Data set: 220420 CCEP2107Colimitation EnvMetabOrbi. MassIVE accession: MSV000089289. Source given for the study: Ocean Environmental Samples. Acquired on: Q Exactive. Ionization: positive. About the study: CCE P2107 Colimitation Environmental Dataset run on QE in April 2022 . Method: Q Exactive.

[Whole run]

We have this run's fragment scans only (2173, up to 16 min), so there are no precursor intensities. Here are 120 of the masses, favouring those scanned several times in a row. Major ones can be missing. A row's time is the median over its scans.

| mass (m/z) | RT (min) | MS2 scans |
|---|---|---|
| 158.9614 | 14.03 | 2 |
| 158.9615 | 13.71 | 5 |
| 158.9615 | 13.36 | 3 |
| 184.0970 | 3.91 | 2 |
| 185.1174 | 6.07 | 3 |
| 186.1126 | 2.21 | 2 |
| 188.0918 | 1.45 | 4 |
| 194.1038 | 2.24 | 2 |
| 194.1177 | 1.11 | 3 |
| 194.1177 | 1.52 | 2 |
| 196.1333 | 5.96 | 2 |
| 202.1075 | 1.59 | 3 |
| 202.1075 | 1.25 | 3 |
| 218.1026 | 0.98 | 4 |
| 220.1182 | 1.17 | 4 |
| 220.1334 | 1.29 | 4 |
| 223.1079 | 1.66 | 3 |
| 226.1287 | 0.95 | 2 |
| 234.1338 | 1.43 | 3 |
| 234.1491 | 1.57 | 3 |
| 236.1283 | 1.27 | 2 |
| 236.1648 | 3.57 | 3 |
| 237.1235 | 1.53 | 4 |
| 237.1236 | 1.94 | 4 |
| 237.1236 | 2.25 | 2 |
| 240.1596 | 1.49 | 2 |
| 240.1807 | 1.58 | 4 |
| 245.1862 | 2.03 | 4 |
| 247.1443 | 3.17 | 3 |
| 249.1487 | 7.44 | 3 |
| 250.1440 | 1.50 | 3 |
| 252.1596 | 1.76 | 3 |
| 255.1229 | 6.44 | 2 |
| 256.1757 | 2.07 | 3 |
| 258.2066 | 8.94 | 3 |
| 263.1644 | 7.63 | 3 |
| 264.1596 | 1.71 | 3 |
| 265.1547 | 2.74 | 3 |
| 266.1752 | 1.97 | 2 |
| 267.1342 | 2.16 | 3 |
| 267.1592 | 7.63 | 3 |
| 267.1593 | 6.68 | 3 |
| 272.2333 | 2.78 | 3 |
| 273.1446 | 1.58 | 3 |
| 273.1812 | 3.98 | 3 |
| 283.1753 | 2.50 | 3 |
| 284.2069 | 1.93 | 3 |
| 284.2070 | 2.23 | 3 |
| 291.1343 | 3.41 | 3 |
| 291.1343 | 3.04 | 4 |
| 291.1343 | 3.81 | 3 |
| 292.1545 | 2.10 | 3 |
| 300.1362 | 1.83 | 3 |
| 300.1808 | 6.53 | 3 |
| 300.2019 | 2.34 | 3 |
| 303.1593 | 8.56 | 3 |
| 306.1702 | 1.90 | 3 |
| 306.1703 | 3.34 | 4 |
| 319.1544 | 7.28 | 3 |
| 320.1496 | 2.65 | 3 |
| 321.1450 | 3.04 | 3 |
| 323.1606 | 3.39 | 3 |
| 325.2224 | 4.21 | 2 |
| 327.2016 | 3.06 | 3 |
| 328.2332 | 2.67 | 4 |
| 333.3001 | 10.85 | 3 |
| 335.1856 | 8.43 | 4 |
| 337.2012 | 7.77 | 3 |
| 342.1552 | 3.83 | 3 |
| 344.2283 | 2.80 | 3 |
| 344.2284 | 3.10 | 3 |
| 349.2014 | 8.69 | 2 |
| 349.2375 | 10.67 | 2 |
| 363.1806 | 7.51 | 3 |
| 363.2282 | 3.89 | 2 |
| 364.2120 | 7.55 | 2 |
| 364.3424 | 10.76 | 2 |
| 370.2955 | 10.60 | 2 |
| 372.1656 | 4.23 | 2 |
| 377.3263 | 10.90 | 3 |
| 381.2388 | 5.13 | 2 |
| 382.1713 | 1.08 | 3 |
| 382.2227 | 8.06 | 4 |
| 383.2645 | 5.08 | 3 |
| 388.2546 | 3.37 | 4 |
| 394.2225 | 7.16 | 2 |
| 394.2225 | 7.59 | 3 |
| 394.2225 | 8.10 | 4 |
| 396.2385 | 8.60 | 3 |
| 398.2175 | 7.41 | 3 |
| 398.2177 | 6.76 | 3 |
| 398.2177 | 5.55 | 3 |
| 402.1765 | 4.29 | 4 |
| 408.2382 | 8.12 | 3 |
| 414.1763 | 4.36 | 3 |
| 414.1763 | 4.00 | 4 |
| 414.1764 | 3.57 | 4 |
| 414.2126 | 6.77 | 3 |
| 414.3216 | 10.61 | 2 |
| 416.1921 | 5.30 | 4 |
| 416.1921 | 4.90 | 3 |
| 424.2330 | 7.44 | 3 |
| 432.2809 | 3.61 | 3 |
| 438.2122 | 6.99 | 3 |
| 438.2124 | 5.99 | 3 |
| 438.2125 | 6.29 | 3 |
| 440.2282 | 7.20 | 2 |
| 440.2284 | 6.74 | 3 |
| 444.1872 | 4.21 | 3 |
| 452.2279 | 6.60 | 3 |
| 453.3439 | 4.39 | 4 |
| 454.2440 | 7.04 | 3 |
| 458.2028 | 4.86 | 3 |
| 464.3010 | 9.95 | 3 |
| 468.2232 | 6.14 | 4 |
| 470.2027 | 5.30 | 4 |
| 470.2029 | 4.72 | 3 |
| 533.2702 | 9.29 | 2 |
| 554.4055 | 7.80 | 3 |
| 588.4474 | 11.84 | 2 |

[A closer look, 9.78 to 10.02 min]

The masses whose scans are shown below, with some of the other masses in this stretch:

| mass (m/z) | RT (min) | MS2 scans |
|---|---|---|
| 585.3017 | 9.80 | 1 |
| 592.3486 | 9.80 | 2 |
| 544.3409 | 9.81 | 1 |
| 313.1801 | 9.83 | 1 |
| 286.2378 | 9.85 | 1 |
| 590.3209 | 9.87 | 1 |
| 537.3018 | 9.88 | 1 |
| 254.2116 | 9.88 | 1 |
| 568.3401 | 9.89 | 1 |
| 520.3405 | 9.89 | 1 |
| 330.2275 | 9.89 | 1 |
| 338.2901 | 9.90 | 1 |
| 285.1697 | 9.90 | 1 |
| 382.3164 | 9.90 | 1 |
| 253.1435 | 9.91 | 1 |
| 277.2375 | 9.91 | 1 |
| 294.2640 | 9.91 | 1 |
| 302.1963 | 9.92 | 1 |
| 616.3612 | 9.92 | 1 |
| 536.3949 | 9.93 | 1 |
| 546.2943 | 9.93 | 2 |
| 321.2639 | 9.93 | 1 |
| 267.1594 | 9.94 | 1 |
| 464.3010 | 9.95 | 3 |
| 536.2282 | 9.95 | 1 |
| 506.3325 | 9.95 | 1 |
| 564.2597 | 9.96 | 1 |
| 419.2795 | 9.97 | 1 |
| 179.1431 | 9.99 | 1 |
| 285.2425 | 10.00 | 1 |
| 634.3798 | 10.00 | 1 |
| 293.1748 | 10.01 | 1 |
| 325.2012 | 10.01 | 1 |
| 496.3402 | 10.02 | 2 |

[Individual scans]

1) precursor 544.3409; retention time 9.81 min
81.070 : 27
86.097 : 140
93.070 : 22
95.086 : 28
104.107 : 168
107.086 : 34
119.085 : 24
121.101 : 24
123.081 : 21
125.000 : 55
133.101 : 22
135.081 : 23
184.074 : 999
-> Fragments are those of a lysophosphatidylcholine. Mass fits LPC 20:4, C28H50NO7P, as [M+H]+.
Assigned peaks: m/z 184.074 C5H15NO4P+; m/z 125.000 C2H6O4P+; m/z 104.107 C5H14NO+; m/z 86.097 C5H12N+

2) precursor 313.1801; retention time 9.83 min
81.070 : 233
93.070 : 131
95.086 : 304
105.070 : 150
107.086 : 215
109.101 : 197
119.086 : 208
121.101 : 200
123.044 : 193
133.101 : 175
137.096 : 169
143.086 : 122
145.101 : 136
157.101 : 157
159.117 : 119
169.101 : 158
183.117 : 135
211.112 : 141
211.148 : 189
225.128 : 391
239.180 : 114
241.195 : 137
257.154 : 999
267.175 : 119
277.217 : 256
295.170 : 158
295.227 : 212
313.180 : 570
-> Composition C20H25O3+; not identified further. (p = 1.00).
Assigned peaks: m/z 313.180 C20H25O3+ precursor; m/z 295.170 C20H23O2+ loss of H2O; m/z 267.175 C19H23O+ loss of CH2O2; m/z 257.154 C17H21O2+ loss of C3H4O; m/z 241.195 C18H25+ loss of C2O3; m/z 239.180 C18H23+ loss of C2H2O3; m/z 225.128 C16H17O+ loss of C4H8O2; m/z 211.148 C16H19+ loss of C4H6O3; m/z 211.112 C15H15O+ loss of C5H10O2; m/z 183.117 C14H15+ loss of C6H10O3; m/z 169.101 C13H13+ loss of C7H12O3; m/z 159.117 C12H15+ loss of C8H10O3; m/z 157.101 C12H13+ loss of C8H12O3; m/z 145.101 C11H13+ loss of C9H12O3; m/z 143.086 C11H11+ loss of C9H14O3; m/z 137.096 C9H13O+ loss of C11H12O2; m/z 133.101 C10H13+ loss of C10H12O3; m/z 123.044 C7H7O2+ loss of C13H18O; m/z 121.101 C9H13+ loss of C11H12O3; m/z 119.086 C9H11+ loss of C11H14O3; m/z 109.101 C8H13+; m/z 107.086 C8H11+; m/z 105.070 C8H9+; m/z 95.086 C7H11+; m/z 93.070 C7H9+; m/z 81.070 C6H9+

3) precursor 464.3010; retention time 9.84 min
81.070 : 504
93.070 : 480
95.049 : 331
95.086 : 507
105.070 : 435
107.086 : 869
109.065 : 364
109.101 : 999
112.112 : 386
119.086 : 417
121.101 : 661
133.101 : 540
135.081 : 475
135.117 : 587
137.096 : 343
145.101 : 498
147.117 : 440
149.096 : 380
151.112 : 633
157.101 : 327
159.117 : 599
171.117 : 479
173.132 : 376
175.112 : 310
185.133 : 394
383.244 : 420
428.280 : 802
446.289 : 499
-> Composition C26H42NO6+; not identified further. (p = 1.00).
Assigned peaks: m/z 446.289 C26H40NO5+ loss of H2O; m/z 428.280 C26H38NO4+ loss of 2 H2O; m/z 383.244 C21H35O6+ loss of C5H7N; m/z 185.133 C14H17+; m/z 175.112 C12H15O+; m/z 173.132 C13H17+; m/z 171.117 C13H15+; m/z 159.117 C12H15+; m/z 157.101 C12H13+; m/z 151.112 C10H15O+; m/z 149.096 C10H13O+; m/z 147.117 C11H15+; m/z 145.101 C11H13+; m/z 137.096 C9H13O+; m/z 135.117 C10H15+; m/z 135.081 C9H11O+; m/z 133.101 C10H13+; m/z 121.101 C9H13+; m/z 119.086 C9H11+; m/z 112.112 C7H14N+; m/z 109.101 C8H13+; m/z 109.065 C7H9O+; m/z 107.086 C8H11+; m/z 105.070 C8H9+; m/z 95.086 C7H11+; m/z 95.049 C6H7O+; m/z 93.070 C7H9+; m/z 81.070 C6H9+

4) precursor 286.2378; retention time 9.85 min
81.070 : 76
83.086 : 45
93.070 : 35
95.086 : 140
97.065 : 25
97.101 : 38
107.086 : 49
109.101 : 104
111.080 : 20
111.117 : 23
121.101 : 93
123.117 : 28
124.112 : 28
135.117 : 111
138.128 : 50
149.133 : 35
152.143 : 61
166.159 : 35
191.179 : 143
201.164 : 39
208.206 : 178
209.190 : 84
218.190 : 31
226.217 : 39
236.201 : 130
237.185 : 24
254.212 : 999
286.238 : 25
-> Composition C16H32NO3+; not identified further. (p = 1.00).
Assigned peaks: m/z 286.238 C16H32NO3+ precursor; m/z 254.212 C15H28NO2+ loss of CH4O; m/z 236.201 C15H26NO+; m/z 209.190 C14H25O+ loss of C2H7NO2; m/z 208.206 C14H26N+ loss of C2H6O3; m/z 191.179 C14H23+; m/z 152.143 C10H18N+ loss of C6H14O3; m/z 138.128 C9H16N+ loss of C7H16O3; m/z 135.117 C10H15+; m/z 121.101 C9H13+; m/z 109.101 C8H13+ loss of C8H19NO3; m/z 107.086 C8H11+; m/z 95.086 C7H11+ loss of C9H21NO3; m/z 83.086 C6H11+; m/z 81.070 C6H9+

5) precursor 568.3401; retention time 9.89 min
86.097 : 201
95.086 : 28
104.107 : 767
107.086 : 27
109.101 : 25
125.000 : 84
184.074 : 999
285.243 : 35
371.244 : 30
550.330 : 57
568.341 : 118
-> Level 3: LPC 22:6 | C30H50NO7P | [M+H]+.
Assigned peaks: m/z 568.341 C30H51NO7P+ precursor; m/z 550.330 C30H49NO6P+ loss of H2O; m/z 184.074 C5H15NO4P+; m/z 125.000 C2H6O4P+; m/z 104.107 C5H14NO+; m/z 86.097 C5H12N+

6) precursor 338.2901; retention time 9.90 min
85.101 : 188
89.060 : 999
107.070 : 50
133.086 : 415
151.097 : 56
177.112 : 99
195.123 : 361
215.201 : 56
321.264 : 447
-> C17H40NO5+; most likely C17H36O5 as [M+NH4]+. No structure assigned. (p = 1.00). Class: Organooxygen compounds.
Assigned peaks: m/z 321.264 C17H37O5+ loss of NH3; m/z 195.123 C8H19O5+ loss of C9H21N; m/z 151.097 C6H15O4+ loss of C11H25NO; m/z 107.070 C4H11O3+; m/z 85.101 C6H13+
Structure candidates for C17H36O5 [M+NH4]+, most likely first: 2-[2-[2-(2-nonoxyethoxy)ethoxy]ethoxy]ethanol, CCCCCCCCCOCCOCCOCCOCCO (0.34); 2-[2-[2-[2-(7-methyloctoxy)ethoxy]ethoxy]ethoxy]ethanol, CC(C)CCCCCCOCCOCCOCCOCCO (0.06); not listed (0.60)

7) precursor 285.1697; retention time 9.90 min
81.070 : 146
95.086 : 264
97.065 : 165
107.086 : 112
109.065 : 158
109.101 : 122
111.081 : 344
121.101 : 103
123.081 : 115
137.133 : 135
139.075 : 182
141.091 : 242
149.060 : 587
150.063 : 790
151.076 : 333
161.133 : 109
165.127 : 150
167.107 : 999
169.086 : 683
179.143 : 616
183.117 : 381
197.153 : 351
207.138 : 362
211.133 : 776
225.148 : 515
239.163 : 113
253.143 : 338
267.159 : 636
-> C15H25O5+; most likely C15H24O5 as [M+H]+. No structure assigned. (p = 0.78).
Assigned peaks: m/z 267.159 C15H23O4+ loss of H2O; m/z 253.143 C14H21O4+ loss of CH4O; m/z 211.133 C12H19O3+ loss of C3H6O2; m/z 207.138 C13H19O2+ loss of C2H6O3; m/z 197.153 C12H21O2+ loss of C3H4O3; m/z 183.117 C14H15+; m/z 179.143 C12H19O+ loss of C3H6O4; m/z 169.086 C9H13O3+ loss of C6H12O2; m/z 167.107 C10H15O2+ loss of C5H10O3; m/z 165.127 C11H17O+ loss of C4H8O4; m/z 161.133 C12H17+ loss of C3H8O5; m/z 151.076 C9H11O2+ loss of C6H14O3; m/z 149.060 C9H9O2+; m/z 141.091 C8H13O2+ loss of C7H12O3; m/z 139.075 C8H11O2+ loss of C7H14O3; m/z 137.133 C10H17+ loss of C5H8O5; m/z 123.081 C8H11O+ loss of C7H14O4; m/z 121.101 C9H13+ loss of C6H12O5; m/z 111.081 C7H11O+ loss of C8H14O4; m/z 109.101 C8H13+ loss of C7H12O5; m/z 109.065 C7H9O+ loss of C8H16O4; m/z 107.086 C8H11+ loss of C7H14O5; m/z 97.065 C6H9O+ loss of C9H16O4; m/z 95.086 C7H11+ loss of C8H14O5; m/z 81.070 C6H9+

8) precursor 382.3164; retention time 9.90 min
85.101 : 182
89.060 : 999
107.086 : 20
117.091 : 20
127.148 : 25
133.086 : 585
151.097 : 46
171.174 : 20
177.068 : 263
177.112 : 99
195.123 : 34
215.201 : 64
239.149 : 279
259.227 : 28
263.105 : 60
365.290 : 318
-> C19H44NO6+; most likely C19H40O6 as [M+NH4]+. No structure assigned. (p = 0.99). Class: Organooxygen compounds.
Assigned peaks: m/z 365.290 C19H41O6+ loss of NH3; m/z 239.149 C10H23O6+ loss of C9H21N; m/z 177.112 C8H17O4+; m/z 151.097 C6H15O4+; m/z 133.086 C6H13O3+; m/z 89.060 C4H9O2+; m/z 85.101 C6H13+

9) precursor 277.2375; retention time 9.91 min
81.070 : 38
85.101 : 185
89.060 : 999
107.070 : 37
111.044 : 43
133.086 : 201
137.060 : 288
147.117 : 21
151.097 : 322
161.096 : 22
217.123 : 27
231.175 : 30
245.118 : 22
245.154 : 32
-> C15H33O4+; most likely C15H32O4 as [M+H]+. No structure assigned. (p = 0.99).
Assigned peaks: m/z 151.097 C6H15O4+ loss of C9H18; m/z 85.101 C6H13+ loss of C9H20O4
Structure candidates for C15H32O4 [M+H]+, most likely first: 2-[2-(2-nonoxyethoxy)ethoxy]ethanol, CCCCCCCCCOCCOCCOCCO (0.44); not listed (0.56)

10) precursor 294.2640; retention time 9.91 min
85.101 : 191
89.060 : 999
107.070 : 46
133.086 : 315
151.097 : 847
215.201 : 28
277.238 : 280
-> Elutes with scan 9, and the two masses fit one molecule, C15H32O4, as [M+H]+ there and [M+NH4]+ here. The ion is then C15H36NO4+.
Assigned peaks: m/z 277.238 C15H33O4+ loss of NH3; m/z 151.097 C6H15O4+ loss of C9H21N; m/z 107.070 C4H11O3+ loss of C11H25NO; m/z 85.101 C6H13+
Structure candidates for C15H32O4 [M+NH4]+, most likely first: 2-[2-(2-nonoxyethoxy)ethoxy]ethanol, CCCCCCCCCOCCOCCOCCO (0.45); 2-[2-[2-(7-methyloctoxy)ethoxy]ethoxy]ethanol, CC(C)CCCCCCOCCOCCOCCO (0.04); not listed (0.51)

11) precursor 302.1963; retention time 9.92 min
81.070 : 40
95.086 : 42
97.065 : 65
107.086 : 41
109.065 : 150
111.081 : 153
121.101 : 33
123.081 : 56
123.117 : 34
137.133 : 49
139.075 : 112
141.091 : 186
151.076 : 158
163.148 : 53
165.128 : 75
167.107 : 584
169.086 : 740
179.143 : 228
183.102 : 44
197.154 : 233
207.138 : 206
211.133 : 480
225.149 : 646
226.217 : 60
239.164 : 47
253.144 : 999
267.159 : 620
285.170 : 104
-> Elutes with scan 7, and together they fit one molecule, C15H24O5, as [M+H]+ there and [M+NH4]+ here. The ion is then C15H28NO5+.
Assigned peaks: m/z 285.170 C15H25O5+ loss of NH3; m/z 267.159 C15H23O4+ loss of H2O + NH3; m/z 253.144 C14H21O4+; m/z 239.164 C14H23O3+ loss of CH5NO2; m/z 225.149 C13H21O3+ loss of C2H7NO2; m/z 211.133 C12H19O3+ loss of C3H9NO2; m/z 207.138 C13H19O2+; m/z 197.154 C12H21O2+ loss of C3H7NO3; m/z 183.102 C10H15O3+ loss of C5H13NO2; m/z 179.143 C12H19O+ loss of C3H9NO4; m/z 169.086 C9H13O3+ loss of C6H15NO2; m/z 167.107 C10H15O2+ loss of C5H13NO3; m/z 165.128 C11H17O+ loss of C4H11NO4; m/z 163.148 C12H19+ loss of C3H9NO5; m/z 151.076 C9H11O2+; m/z 141.091 C8H13O2+ loss of C7H15NO3; m/z 139.075 C8H11O2+ loss of C7H17NO3; m/z 137.133 C10H17+ loss of C5H11NO5; m/z 123.081 C8H11O+ loss of C7H17NO4; m/z 111.081 C7H11O+ loss of C8H17NO4; m/z 109.065 C7H9O+ loss of C8H19NO4; m/z 107.086 C8H11+ loss of C7H17NO5; m/z 97.065 C6H9O+; m/z 95.086 C7H11+

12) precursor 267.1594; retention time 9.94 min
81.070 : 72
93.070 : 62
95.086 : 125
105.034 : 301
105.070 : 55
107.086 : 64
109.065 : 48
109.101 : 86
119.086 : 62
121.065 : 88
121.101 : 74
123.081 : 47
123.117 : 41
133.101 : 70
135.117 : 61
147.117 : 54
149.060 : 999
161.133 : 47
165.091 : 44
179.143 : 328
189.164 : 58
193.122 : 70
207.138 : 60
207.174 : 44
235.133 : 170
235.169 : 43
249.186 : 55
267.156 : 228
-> Appears at about the same time as scan 7, and the two masses fit one molecule, C15H24O5, as [M+H]+ there and [M+H-H2O]+ here. Going by this scan only: Tentatively 2-(2-butoxyethoxy)ethyl benzoate, CCCCOCCOCCOC(=O)c1ccccc1 or a related isomer (C15H22O4, [M+H]+). (p = 0.50). Class: Benzene and substituted derivatives.
Assigned peaks: m/z 235.133 C14H19O3+ loss of CH4O; m/z 207.138 C13H19O2+ loss of C2H4O2; m/z 193.122 C12H17O2+ loss of C3H6O2; m/z 189.164 C14H21+ loss of CH2O4; m/z 179.143 C12H19O+ loss of C3H4O3; m/z 165.091 C10H13O2+ loss of C5H10O2; m/z 161.133 C12H17+ loss of C3H6O4; m/z 149.060 C9H9O2+ loss of C6H14O2; m/z 147.117 C11H15+ loss of C4H8O4; m/z 135.117 C10H15+ loss of C5H8O4; m/z 133.101 C10H13+ loss of C5H10O4; m/z 123.117 C9H15+ loss of C6H8O4; m/z 123.081 C8H11O+ loss of C7H12O3; m/z 121.101 C9H13+ loss of C6H10O4; m/z 121.065 C8H9O+ loss of C7H14O3; m/z 119.086 C9H11+ loss of C6H12O4; m/z 109.101 C8H13+ loss of C7H10O4; m/z 109.065 C7H9O+ loss of C8H14O3; m/z 107.086 C8H11+ loss of C7H12O4; m/z 105.070 C8H9+ loss of C7H14O4; m/z 105.034 C7H5O+ loss of C8H18O3; m/z 95.086 C7H11+ loss of C8H12O4; m/z 93.070 C7H9+ loss of C8H14O4; m/z 81.070 C6H9+ loss of C9H14O4
Structure candidates for C15H22O4 [M+H]+, most likely first: 2-(2-butoxyethoxy)ethyl benzoate, CCCCOCCOCCOC(=O)c1ccccc1 (0.26); not listed (0.74)

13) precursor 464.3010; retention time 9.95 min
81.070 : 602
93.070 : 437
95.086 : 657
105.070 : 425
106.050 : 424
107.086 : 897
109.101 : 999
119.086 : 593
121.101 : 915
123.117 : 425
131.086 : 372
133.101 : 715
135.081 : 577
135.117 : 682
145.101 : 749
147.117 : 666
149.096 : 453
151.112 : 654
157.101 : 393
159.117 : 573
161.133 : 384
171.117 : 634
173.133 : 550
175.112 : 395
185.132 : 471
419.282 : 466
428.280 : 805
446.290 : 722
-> Composition C26H42NO6+; not identified further. (p = 1.00).
Assigned peaks: m/z 446.290 C26H40NO5+ loss of H2O; m/z 428.280 C26H38NO4+ loss of 2 H2O; m/z 185.132 C14H17+; m/z 175.112 C12H15O+; m/z 173.133 C13H17+; m/z 171.117 C13H15+; m/z 161.133 C12H17+; m/z 159.117 C12H15+; m/z 157.101 C12H13+; m/z 151.112 C10H15O+; m/z 149.096 C10H13O+; m/z 147.117 C11H15+; m/z 145.101 C11H13+; m/z 135.117 C10H15+; m/z 135.081 C9H11O+; m/z 133.101 C10H13+; m/z 131.086 C10H11+; m/z 123.117 C9H15+; m/z 121.101 C9H13+; m/z 119.086 C9H11+; m/z 109.101 C8H13+; m/z 107.086 C8H11+; m/z 106.050 C3H8NO3+; m/z 105.070 C8H9+; m/z 95.086 C7H11+; m/z 93.070 C7H9+; m/z 81.070 C6H9+

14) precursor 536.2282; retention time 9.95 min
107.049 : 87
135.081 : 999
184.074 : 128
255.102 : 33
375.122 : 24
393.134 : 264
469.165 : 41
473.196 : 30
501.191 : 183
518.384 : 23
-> C30H34NO8+; most likely C30H30O8 as [M+NH4]+. No structure assigned. (p = 0.97). Class: Benzene and substituted derivatives.
Assigned peaks: m/z 501.191 C30H29O7+ loss of H2O + NH3; m/z 469.165 C29H25O6+; m/z 393.134 C23H21O6+ loss of C7H13NO2; m/z 135.081 C9H11O+; m/z 107.049 C7H7O+

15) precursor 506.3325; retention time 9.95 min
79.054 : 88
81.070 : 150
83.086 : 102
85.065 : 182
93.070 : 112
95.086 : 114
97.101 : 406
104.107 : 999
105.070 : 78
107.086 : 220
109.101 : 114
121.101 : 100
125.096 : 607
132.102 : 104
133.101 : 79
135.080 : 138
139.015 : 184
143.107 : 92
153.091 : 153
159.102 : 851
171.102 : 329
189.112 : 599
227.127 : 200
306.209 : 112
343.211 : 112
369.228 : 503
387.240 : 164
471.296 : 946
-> Ion formula probably C25H48NO9+. A better scan would help confirm this. (p = 0.75).
Assigned peaks: m/z 471.296 C25H43O8+ loss of H2O + NH3; m/z 387.240 C23H33NO4+•; m/z 343.211 C18H31O6+ loss of C7H17NO3; m/z 227.127 C12H19O4+; m/z 189.112 C9H17O4+; m/z 171.102 C9H15O3+; m/z 159.102 C8H15O3+; m/z 153.091 C9H13O2+; m/z 143.107 C8H15O2+; m/z 135.080 C9H11O+; m/z 133.101 C10H13+; m/z 125.096 C8H13O+; m/z 121.101 C9H13+; m/z 109.101 C8H13+; m/z 107.086 C8H11+; m/z 105.070 C8H9+; m/z 97.101 C7H13+; m/z 95.086 C7H11+; m/z 93.070 C7H9+; m/z 85.065 C5H9O+; m/z 83.086 C6H11+; m/z 81.070 C6H9+; m/z 79.054 C6H7+

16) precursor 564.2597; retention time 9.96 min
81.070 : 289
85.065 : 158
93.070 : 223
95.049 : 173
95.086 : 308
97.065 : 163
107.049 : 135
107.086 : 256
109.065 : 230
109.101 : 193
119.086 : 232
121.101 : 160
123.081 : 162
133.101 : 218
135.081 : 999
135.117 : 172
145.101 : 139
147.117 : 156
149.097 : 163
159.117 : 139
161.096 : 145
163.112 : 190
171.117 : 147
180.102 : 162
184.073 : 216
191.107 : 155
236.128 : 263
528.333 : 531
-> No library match. No formula scored well. By mass alone: 171.117 C13H15+, 163.112 C11H15O+, 159.117 C12H15+, 149.097 C10H13O+, 147.117 C11H15+, 145.101 C11H13+, 135.117 C10H15+, 135.081 C9H11O+, 133.101 C10H13+, 123.081 C8H11O+, 121.101 C9H13+, 119.086 C9H11+, 109.101 C8H13+, 109.065 C7H9O+, 107.086 C8H11+, 107.049 C7H7O+, 97.065 C6H9O+, 95.086 C7H11+, 95.049 C6H7O+, 93.070 C7H9+, 85.065 C5H9O+, 81.070 C6H9+.

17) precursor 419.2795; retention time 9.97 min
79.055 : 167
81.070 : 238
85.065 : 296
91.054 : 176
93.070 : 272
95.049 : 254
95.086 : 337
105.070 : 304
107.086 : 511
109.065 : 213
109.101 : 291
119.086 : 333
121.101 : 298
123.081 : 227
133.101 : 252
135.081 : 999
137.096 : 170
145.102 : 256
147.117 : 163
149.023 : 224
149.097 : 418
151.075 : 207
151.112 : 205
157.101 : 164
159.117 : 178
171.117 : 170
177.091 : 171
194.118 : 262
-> Composition C25H39O5+; not identified further. (p = 1.00).
Assigned peaks: m/z 177.091 C11H13O2+; m/z 171.117 C13H15+; m/z 159.117 C12H15+; m/z 157.101 C12H13+; m/z 151.112 C10H15O+; m/z 151.075 C9H11O2+; m/z 149.097 C10H13O+; m/z 149.023 C8H5O3+; m/z 147.117 C11H15+; m/z 145.102 C11H13+; m/z 137.096 C9H13O+; m/z 135.081 C9H11O+; m/z 133.101 C10H13+; m/z 123.081 C8H11O+; m/z 121.101 C9H13+; m/z 119.086 C9H11+; m/z 109.101 C8H13+; m/z 109.065 C7H9O+; m/z 107.086 C8H11+; m/z 105.070 C8H9+; m/z 95.086 C7H11+; m/z 95.049 C6H7O+; m/z 93.070 C7H9+; m/z 91.054 C7H7+; m/z 85.065 C5H9O+; m/z 81.070 C6H9+; m/z 79.055 C6H7+

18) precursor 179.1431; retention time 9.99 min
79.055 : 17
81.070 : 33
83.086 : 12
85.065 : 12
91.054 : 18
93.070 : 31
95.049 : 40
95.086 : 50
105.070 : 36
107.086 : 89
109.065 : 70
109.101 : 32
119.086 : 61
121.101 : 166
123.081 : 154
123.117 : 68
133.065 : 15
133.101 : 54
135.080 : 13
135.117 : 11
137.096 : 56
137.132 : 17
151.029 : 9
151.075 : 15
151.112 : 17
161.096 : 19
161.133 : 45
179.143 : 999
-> Composition C12H19O+; not identified further. (p = 1.00).
Assigned peaks: m/z 179.143 C12H19O+ precursor; m/z 161.133 C12H17+ loss of H2O; m/z 151.112 C10H15O+ loss of C2H4; m/z 137.132 C10H17+ loss of C2H2O; m/z 137.096 C9H13O+ loss of C3H6; m/z 135.117 C10H15+ loss of C2H4O; m/z 135.080 C9H11O+ loss of C3H8; m/z 133.101 C10H13+ loss of C2H6O; m/z 123.117 C9H15+ loss of C3H4O; m/z 123.081 C8H11O+ loss of C4H8; m/z 121.101 C9H13+ loss of C3H6O; m/z 119.086 C9H11+ loss of C3H8O; m/z 109.101 C8H13+ loss of C4H6O; m/z 109.065 C7H9O+ loss of C5H10; m/z 107.086 C8H11+ loss of C4H8O; m/z 105.070 C8H9+ loss of C4H10O; m/z 95.086 C7H11+ loss of C5H8O; m/z 95.049 C6H7O+ loss of C6H12; m/z 93.070 C7H9+ loss of C5H10O; m/z 91.054 C7H7+ loss of C5H12O; m/z 85.065 C5H9O+ loss of C7H10; m/z 83.086 C6H11+ loss of C6H8O; m/z 81.070 C6H9+ loss of C6H10O; m/z 79.055 C6H7+ loss of C6H12O

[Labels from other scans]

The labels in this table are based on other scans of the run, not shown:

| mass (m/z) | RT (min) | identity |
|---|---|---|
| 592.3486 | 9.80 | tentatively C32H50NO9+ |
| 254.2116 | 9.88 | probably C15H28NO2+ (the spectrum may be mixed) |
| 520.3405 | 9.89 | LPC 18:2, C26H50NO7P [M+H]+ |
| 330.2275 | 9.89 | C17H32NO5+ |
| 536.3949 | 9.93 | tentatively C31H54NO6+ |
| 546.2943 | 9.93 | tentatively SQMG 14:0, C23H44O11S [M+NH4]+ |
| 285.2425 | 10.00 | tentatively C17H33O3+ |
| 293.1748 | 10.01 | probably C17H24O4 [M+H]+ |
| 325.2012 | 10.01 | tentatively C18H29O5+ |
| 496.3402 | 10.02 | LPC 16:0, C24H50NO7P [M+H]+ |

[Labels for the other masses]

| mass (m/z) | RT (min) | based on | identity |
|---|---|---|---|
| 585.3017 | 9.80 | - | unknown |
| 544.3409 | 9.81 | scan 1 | LPC 20:4, C28H50NO7P [M+H]+ |
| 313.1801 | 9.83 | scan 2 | C20H25O3+ |
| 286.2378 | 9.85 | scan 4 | C16H32NO3+ |
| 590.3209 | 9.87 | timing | probably [M+Na]+ of the molecule that gives 568.3401 (LPC 22:6) |
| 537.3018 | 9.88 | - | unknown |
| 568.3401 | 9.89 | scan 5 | LPC 22:6, C30H50NO7P [M+H]+ |
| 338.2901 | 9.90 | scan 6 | probably C17H36O5 [M+NH4]+ |
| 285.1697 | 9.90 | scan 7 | probably C15H24O5 [M+H]+ |
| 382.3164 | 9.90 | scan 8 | probably C19H40O6 [M+NH4]+ |
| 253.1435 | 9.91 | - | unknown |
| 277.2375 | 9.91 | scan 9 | probably C15H32O4 [M+H]+ |
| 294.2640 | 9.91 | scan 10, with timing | probably [M+NH4]+ of the molecule that gives 277.2375 (C15H32O4) |
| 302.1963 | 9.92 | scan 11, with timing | probably [M+NH4]+ of the molecule that gives 285.1697 (C15H24O5) |
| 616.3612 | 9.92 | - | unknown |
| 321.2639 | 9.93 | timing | probably [M+H]+ of the molecule that gives 338.2901 (C17H36O5) |
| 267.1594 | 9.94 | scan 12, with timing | tentatively 2-(2-butoxyethoxy)ethyl benzoate or an isomer, C15H22O4 [M+H]+, usually a lab contaminant, though it may just be [M+H-H2O]+ of the molecule that gives 285.1697 (C15H24O5) |
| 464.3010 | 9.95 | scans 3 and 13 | C26H42NO6+ |
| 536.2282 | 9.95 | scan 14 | probably C30H30O8 [M+NH4]+ |
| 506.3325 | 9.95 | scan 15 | tentatively C25H48NO9+ |
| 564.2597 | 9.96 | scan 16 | unknown |
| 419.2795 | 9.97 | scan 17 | C25H39O5+ |
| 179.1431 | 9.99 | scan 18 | C12H19O+ |
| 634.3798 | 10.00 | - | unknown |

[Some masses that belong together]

- At 9.89 min, 2 masses probably come from one molecule, LPC 22:6 (C30H50NO7P): 568.3401 [M+H]+ and 590.3209 [M+Na]+.
- At 9.90 min, 2 masses probably come from one molecule, C17H36O5: 338.2901 [M+NH4]+ and 321.2639 [M+H]+.
- At 9.90 min, 2 masses probably come from one molecule, C15H24O5: 285.1697 [M+H]+ and 302.1963 [M+NH4]+.
- At 9.91 min, 2 masses probably come from one molecule, C15H32O4: 277.2375 [M+H]+ and 294.2640 [M+NH4]+.